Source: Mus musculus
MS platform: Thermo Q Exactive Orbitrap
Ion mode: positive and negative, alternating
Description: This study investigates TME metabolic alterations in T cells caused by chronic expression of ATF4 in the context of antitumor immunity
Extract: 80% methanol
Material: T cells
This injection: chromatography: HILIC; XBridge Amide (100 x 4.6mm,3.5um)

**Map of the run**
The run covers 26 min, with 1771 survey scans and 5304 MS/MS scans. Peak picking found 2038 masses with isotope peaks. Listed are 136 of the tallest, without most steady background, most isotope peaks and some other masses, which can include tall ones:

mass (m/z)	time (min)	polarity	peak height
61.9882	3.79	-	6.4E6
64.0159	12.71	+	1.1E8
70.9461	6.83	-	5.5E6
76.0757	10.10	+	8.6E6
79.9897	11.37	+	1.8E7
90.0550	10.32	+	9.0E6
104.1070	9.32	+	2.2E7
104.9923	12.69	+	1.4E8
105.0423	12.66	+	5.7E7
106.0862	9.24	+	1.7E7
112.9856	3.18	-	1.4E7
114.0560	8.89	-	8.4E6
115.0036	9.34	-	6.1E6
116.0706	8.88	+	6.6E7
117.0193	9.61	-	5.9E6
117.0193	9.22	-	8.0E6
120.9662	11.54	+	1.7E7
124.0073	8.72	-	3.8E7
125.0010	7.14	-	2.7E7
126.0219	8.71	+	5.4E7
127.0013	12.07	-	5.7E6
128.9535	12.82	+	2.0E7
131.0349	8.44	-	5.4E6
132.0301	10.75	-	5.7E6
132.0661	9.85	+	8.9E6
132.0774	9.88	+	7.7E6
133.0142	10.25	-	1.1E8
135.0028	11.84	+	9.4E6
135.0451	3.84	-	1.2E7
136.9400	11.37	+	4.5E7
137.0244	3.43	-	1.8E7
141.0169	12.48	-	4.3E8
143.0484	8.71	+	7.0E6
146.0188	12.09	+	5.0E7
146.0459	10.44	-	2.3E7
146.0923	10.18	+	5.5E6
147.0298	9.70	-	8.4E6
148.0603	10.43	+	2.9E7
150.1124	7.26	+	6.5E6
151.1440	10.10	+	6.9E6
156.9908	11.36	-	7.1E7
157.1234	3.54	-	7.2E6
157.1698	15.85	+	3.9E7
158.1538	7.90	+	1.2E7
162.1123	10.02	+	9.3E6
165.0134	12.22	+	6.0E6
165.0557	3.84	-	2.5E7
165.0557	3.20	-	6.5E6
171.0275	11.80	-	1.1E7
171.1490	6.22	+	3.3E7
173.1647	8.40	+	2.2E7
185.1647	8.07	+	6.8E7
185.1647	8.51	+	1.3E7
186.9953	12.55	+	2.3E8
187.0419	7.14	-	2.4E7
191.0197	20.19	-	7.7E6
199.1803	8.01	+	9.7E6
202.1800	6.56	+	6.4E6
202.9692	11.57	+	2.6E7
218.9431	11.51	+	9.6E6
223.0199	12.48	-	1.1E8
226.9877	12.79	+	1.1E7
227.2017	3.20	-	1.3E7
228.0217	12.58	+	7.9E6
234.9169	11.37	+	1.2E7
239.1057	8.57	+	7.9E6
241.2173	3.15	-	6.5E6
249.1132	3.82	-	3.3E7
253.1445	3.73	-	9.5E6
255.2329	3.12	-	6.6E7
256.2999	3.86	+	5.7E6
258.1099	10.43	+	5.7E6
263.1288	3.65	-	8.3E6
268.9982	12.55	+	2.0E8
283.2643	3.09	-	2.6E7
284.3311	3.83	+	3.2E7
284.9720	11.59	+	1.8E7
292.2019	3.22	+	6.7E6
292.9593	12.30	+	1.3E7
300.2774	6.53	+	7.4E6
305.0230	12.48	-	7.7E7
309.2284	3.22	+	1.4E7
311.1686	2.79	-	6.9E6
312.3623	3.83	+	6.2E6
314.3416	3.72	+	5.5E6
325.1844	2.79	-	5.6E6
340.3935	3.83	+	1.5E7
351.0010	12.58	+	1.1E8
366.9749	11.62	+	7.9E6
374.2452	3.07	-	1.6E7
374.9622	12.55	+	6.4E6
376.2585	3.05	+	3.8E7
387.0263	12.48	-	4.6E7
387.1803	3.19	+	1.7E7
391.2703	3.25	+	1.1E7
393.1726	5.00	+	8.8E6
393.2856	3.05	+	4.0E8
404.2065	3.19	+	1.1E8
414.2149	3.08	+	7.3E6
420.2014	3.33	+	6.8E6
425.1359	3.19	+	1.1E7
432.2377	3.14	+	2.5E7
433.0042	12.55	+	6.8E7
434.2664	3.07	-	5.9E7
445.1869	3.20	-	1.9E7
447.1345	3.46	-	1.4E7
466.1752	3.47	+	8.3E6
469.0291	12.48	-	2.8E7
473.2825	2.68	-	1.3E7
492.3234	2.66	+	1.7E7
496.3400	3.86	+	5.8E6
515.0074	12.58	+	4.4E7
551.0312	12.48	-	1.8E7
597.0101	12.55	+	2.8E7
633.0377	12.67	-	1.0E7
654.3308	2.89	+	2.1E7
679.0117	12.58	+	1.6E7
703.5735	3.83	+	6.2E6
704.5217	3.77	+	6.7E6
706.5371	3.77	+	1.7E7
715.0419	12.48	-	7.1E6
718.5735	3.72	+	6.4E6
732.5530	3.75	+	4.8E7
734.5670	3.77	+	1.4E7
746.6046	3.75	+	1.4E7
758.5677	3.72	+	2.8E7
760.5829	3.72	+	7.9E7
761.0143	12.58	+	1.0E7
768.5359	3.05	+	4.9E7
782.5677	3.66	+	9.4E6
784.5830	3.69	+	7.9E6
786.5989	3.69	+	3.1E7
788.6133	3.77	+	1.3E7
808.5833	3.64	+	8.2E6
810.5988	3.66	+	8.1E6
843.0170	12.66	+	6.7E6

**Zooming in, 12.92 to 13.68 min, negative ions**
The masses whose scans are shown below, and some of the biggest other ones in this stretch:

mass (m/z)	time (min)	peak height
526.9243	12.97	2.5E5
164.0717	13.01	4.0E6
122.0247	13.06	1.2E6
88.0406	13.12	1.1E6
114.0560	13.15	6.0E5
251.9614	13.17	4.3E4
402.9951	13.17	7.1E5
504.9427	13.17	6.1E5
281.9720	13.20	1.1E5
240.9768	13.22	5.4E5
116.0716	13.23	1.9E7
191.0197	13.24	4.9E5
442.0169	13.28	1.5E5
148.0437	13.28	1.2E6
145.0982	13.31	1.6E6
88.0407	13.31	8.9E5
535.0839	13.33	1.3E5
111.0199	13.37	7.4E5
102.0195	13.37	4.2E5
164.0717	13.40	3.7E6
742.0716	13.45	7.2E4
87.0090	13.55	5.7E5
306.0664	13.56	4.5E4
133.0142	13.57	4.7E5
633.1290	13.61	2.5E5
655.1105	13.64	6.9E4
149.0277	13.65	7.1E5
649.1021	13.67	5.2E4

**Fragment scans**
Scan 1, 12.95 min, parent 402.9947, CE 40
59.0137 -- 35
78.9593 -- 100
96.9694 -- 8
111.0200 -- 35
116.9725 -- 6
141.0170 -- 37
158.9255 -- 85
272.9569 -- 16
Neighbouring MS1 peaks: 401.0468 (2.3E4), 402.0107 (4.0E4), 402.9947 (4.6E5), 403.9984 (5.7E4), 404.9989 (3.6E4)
Likely Uridine 5'-diphosphate, O=c1ccn(C2OC(COP(=O)(O)OP(=O)(O)O)C(O)C2O)c(=O)[nH]1 (C9H14N2O12P2, [M-H]-). (p = 0.87). Likely class: Pyrimidine nucleotides.
Assigned peaks: 272.9569: C5H7O9P2-; 111.0200: C4H3N2O2- (*n1ccc(=O)[nH]c1=O); 96.9694: H2O4P- dihydrogen phosphate; 78.9593: O3P- metaphosphate; 59.0137: C2H3O2-
Candidates for C9H14N2O12P2 [M-H]-, with the chance of each: Uridine 5'-diphosphate, O=c1ccn(C2OC(COP(=O)(O)OP(=O)(O)O)C(O)C2O)c(=O)[nH]1 87%; other 13%

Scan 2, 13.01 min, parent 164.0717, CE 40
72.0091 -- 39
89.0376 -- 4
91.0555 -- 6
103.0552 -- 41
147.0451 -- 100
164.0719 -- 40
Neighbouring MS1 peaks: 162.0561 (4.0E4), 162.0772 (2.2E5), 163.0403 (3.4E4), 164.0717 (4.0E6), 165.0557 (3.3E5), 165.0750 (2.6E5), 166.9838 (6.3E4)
Likely Phenylalanine, NC(Cc1ccccc1)C(=O)O (C9H11NO2, [M-H]-). (p = 0.74).
Assigned peaks: 164.0719: C9H10NO2- precursor; 147.0451: C9H7O2-; 103.0552: C8H7-; 91.0555: C7H7- (*Cc1ccccc1); 72.0091: C2H2NO2-
Candidates for C9H11NO2 [M-H]-, with the chance of each: Phenylalanine, NC(Cc1ccccc1)C(=O)O 74%; other 26%

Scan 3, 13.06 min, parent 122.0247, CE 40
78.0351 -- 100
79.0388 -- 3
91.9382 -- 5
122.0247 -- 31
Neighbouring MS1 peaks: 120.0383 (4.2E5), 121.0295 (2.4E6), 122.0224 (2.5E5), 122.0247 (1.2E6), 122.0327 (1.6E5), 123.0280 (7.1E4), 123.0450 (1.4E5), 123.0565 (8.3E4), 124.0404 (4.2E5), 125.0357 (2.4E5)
Tentatively nicotinic acid, O=C(O)c1cccnc1 (C6H5NO2, [M-H]-). (p = 0.54).
Assigned peaks: 122.0247: C6H4NO2- precursor; 78.0351: C5H4N-
Candidates for C6H5NO2 [M-H]-, with the chance of each: nicotinic acid, O=C(O)c1cccnc1 54%; other 46%

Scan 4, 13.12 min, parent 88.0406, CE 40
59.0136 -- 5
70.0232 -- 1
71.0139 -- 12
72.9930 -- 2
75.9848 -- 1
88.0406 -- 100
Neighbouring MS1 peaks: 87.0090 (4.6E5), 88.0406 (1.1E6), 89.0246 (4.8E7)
C3H6NO2-; most likely C3H7NO2 as [M-H]-. No structure assigned. (p = 0.78).
Assigned peaks: 88.0406: C3H6NO2- precursor; 71.0139: C3H3O2-; 59.0136: C2H3O2-
Candidates for C3H7NO2 [M-H]-, with the chance of each: Alanine, CC(N)C(=O)O 27%; beta-Alanine, NCCC(=O)O 7%; other 66%

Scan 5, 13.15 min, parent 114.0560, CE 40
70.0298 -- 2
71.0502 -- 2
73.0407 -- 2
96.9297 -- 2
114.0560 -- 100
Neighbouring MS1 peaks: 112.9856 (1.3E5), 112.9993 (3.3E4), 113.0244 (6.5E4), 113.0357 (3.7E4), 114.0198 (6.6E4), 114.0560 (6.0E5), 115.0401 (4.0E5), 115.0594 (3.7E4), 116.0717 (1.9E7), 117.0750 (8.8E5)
C5H8NO2-; most likely C5H9NO2 as [M-H]-. No structure assigned. (p = 0.78).
Assigned peaks: 114.0560: C5H8NO2- precursor; 71.0502: C4H7O-; 70.0298: C3H4NO-

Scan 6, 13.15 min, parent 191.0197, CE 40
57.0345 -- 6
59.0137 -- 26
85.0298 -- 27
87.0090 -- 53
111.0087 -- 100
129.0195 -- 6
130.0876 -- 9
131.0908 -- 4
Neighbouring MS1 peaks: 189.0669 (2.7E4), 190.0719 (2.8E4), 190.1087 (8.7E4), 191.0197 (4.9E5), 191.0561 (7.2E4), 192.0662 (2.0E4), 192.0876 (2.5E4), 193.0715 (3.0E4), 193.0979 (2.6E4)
[M-H]- of Citric acid (C6H8O7); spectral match. O=C(O)CC(O)(CC(=O)O)C(=O)O. Compound class: Organic acids and derivatives > Carboxylic acids and derivatives.
Assigned peaks: 129.0195: C5H5O4-; 111.0087: C5H3O3-; 87.0090: C3H3O3-; 85.0298: C4H5O2-; 59.0137: C2H3O2- acetate or sugar cross-ring ion; 57.0345: C3H5O-

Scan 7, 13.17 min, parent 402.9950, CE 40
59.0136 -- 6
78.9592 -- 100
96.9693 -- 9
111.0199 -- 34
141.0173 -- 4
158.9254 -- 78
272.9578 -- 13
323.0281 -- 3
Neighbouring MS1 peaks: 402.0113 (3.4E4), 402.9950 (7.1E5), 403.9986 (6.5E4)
Uridine 5'-diphosphate, C9H14N2O12P2, [M-H]-, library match (level 2). SMILES O=c1nc(O)ccn1C1OC(COP(=O)(O)OP(=O)(O)O)C(O)C1O. Compound class: Nucleosides, nucleotides, and analogues > Pyrimidine nucleotides.
Assigned peaks: 323.0281: C9H12N2O9P- (*OP(=O)(O)OCC1OC(n2ccc(O)nc2=O)C(O)C1O); 272.9578: C5H7O9P2-; 111.0199: C4H3N2O2- (*n1ccc(O)nc1=O); 96.9693: H2O4P- dihydrogen phosphate; 78.9592: O3P- metaphosphate

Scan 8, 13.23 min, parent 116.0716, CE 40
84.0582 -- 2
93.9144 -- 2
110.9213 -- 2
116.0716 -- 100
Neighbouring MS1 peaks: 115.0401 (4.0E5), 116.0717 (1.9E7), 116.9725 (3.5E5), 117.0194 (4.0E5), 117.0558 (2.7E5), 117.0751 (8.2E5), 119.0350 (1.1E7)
Composition C5H10NO2-; not identified further.

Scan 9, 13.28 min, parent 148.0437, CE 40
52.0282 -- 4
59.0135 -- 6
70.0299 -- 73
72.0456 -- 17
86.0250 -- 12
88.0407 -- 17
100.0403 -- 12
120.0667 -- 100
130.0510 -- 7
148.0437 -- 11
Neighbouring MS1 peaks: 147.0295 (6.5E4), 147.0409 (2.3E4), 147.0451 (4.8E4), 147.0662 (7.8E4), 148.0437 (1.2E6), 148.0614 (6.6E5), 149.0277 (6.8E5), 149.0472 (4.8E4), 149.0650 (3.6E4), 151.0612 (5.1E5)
Composition C5H10NO2S-; not identified further. (p = 0.94). Likely class: Carboxylic acids and derivatives.
Assigned peaks: 148.0437: C5H10NO2S- precursor; 100.0403: C4H6NO2-; 88.0407: C3H6NO2-; 86.0250: C3H4NO2-; 72.0456: C3H6NO-; 70.0299: C3H4NO-; 59.0135: C2H3O2-

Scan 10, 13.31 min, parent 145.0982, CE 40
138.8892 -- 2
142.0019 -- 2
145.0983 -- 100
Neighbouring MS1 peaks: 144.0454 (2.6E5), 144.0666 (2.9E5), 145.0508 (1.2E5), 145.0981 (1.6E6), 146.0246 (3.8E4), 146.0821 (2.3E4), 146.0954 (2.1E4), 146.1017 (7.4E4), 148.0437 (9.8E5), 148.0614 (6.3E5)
Composition C6H13N2O2-; not identified further. This scan alone may not settle the call.

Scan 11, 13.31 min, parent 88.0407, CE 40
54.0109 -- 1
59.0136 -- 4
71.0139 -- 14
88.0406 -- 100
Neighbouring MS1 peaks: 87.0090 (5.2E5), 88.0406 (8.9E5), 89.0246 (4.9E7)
Tentative composition C3H6NO2-. (p = 0.78).
Assigned peaks: 88.0406: C3H6NO2- precursor; 71.0139: C3H3O2-; 59.0136: C2H3O2-

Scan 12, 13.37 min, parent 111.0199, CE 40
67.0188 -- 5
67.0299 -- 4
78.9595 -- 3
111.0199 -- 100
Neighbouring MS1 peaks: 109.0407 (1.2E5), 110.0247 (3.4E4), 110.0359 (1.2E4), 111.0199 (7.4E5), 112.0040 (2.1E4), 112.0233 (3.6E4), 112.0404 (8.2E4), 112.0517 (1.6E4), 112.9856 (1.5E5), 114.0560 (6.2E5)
Composition C4H3N2O2-; not identified further.

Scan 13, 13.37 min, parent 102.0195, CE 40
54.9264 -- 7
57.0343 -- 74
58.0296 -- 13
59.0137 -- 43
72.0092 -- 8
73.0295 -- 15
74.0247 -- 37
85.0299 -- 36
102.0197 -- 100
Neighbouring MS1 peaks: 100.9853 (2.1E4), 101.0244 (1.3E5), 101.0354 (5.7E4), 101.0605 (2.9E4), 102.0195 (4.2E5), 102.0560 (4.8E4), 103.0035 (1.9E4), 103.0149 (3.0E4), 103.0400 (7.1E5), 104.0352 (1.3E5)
Composition C3H4NO3-; not identified further.

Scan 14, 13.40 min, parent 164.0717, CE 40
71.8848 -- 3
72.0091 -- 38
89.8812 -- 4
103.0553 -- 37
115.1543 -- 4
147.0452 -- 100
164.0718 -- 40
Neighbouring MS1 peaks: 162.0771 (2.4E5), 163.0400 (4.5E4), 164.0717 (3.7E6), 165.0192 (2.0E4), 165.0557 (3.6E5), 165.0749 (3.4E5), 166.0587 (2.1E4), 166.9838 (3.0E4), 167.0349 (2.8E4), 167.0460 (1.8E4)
Likely Phenylalanine, NC(Cc1ccccc1)C(=O)O (C9H11NO2, [M-H]-). (p = 0.73).
Assigned peaks: 164.0718: C9H10NO2- precursor; 147.0452: C9H7O2-; 103.0553: C8H7-; 72.0091: C2H2NO2-
Candidates for C9H11NO2 [M-H]-, with the chance of each: Phenylalanine, NC(Cc1ccccc1)C(=O)O 73%; other 27%

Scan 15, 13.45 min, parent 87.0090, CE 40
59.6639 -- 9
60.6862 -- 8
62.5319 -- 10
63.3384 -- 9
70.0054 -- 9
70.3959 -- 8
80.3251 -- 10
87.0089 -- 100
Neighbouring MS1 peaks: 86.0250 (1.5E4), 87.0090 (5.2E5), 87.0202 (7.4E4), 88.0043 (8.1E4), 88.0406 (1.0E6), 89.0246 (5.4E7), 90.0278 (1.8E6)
Tentative composition C3H3O3-. Another ion of the same compound would help confirm this.

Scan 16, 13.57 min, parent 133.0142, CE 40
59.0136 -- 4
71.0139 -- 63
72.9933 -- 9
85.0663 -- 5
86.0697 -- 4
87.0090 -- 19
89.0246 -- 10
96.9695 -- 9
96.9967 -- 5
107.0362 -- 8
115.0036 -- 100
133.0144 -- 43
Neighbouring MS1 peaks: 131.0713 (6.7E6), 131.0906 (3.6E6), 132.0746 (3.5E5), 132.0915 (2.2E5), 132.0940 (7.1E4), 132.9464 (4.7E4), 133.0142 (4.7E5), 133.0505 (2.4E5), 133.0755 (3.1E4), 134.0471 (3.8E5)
Malic acid, C4H6O5, [M-H]-, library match (level 2). SMILES O=C(O)CC(O)C(=O)O.
Assigned peaks: 133.0144: C4H5O5- precursor; 115.0036: C4H3O4-; 89.0246: C3H5O3-; 87.0090: C3H3O3-; 72.9933: C2HO3-; 71.0139: C3H3O2-

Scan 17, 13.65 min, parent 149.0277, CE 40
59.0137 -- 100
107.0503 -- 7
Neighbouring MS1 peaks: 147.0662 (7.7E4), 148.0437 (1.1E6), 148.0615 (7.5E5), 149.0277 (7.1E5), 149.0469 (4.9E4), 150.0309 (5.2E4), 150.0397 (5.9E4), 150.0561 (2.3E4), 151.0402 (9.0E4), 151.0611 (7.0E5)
Composition C5H9O3S-; not identified further. (p = 0.99).
Assigned peaks: 59.0137: C2H3O2-

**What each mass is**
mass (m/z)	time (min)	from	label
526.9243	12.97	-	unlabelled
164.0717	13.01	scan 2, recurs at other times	likely Phenylalanine, C9H11NO2 [M-H]- (perhaps background, or a peak's tail)
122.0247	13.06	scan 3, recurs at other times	tentatively nicotinic acid, C6H5NO2 [M-H]- (perhaps background, or a peak's tail)
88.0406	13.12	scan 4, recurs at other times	probably C3H7NO2 [M-H]- (perhaps background, or a peak's tail)
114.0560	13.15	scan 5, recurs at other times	probably C5H9NO2 [M-H]- (perhaps background, or a peak's tail)
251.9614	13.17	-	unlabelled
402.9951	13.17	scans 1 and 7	likely Uridine 5'-diphosphate, C9H14N2O12P2 [M-H]-
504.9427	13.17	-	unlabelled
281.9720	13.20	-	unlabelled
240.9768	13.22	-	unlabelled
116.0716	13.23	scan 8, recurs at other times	probably C5H10NO2- (perhaps background, or a peak's tail)
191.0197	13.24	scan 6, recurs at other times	putatively Citric acid, C6H8O7 [M-H]- (perhaps background, or a peak's tail)
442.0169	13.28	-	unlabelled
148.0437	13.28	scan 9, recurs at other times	C5H10NO2S- (perhaps background, or a peak's tail)
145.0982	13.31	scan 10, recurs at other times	probably C6H13N2O2- (perhaps background, or a peak's tail)
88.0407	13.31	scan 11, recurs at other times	tentatively C3H6NO2- (perhaps background, or a peak's tail)
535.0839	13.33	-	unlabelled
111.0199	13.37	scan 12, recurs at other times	probably C4H3N2O2- (perhaps background, or a peak's tail)
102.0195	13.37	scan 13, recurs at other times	probably C3H4NO3- (perhaps background, or a peak's tail)
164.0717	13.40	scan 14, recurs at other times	likely Phenylalanine, C9H11NO2 [M-H]- (perhaps background, or a peak's tail)
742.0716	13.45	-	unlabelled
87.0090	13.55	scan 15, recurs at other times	tentatively C3H3O3- (perhaps background, or a peak's tail)
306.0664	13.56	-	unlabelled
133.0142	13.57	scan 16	putatively Malic acid, C4H6O5 [M-H]-
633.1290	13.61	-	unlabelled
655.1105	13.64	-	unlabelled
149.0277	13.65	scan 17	C5H9O3S-
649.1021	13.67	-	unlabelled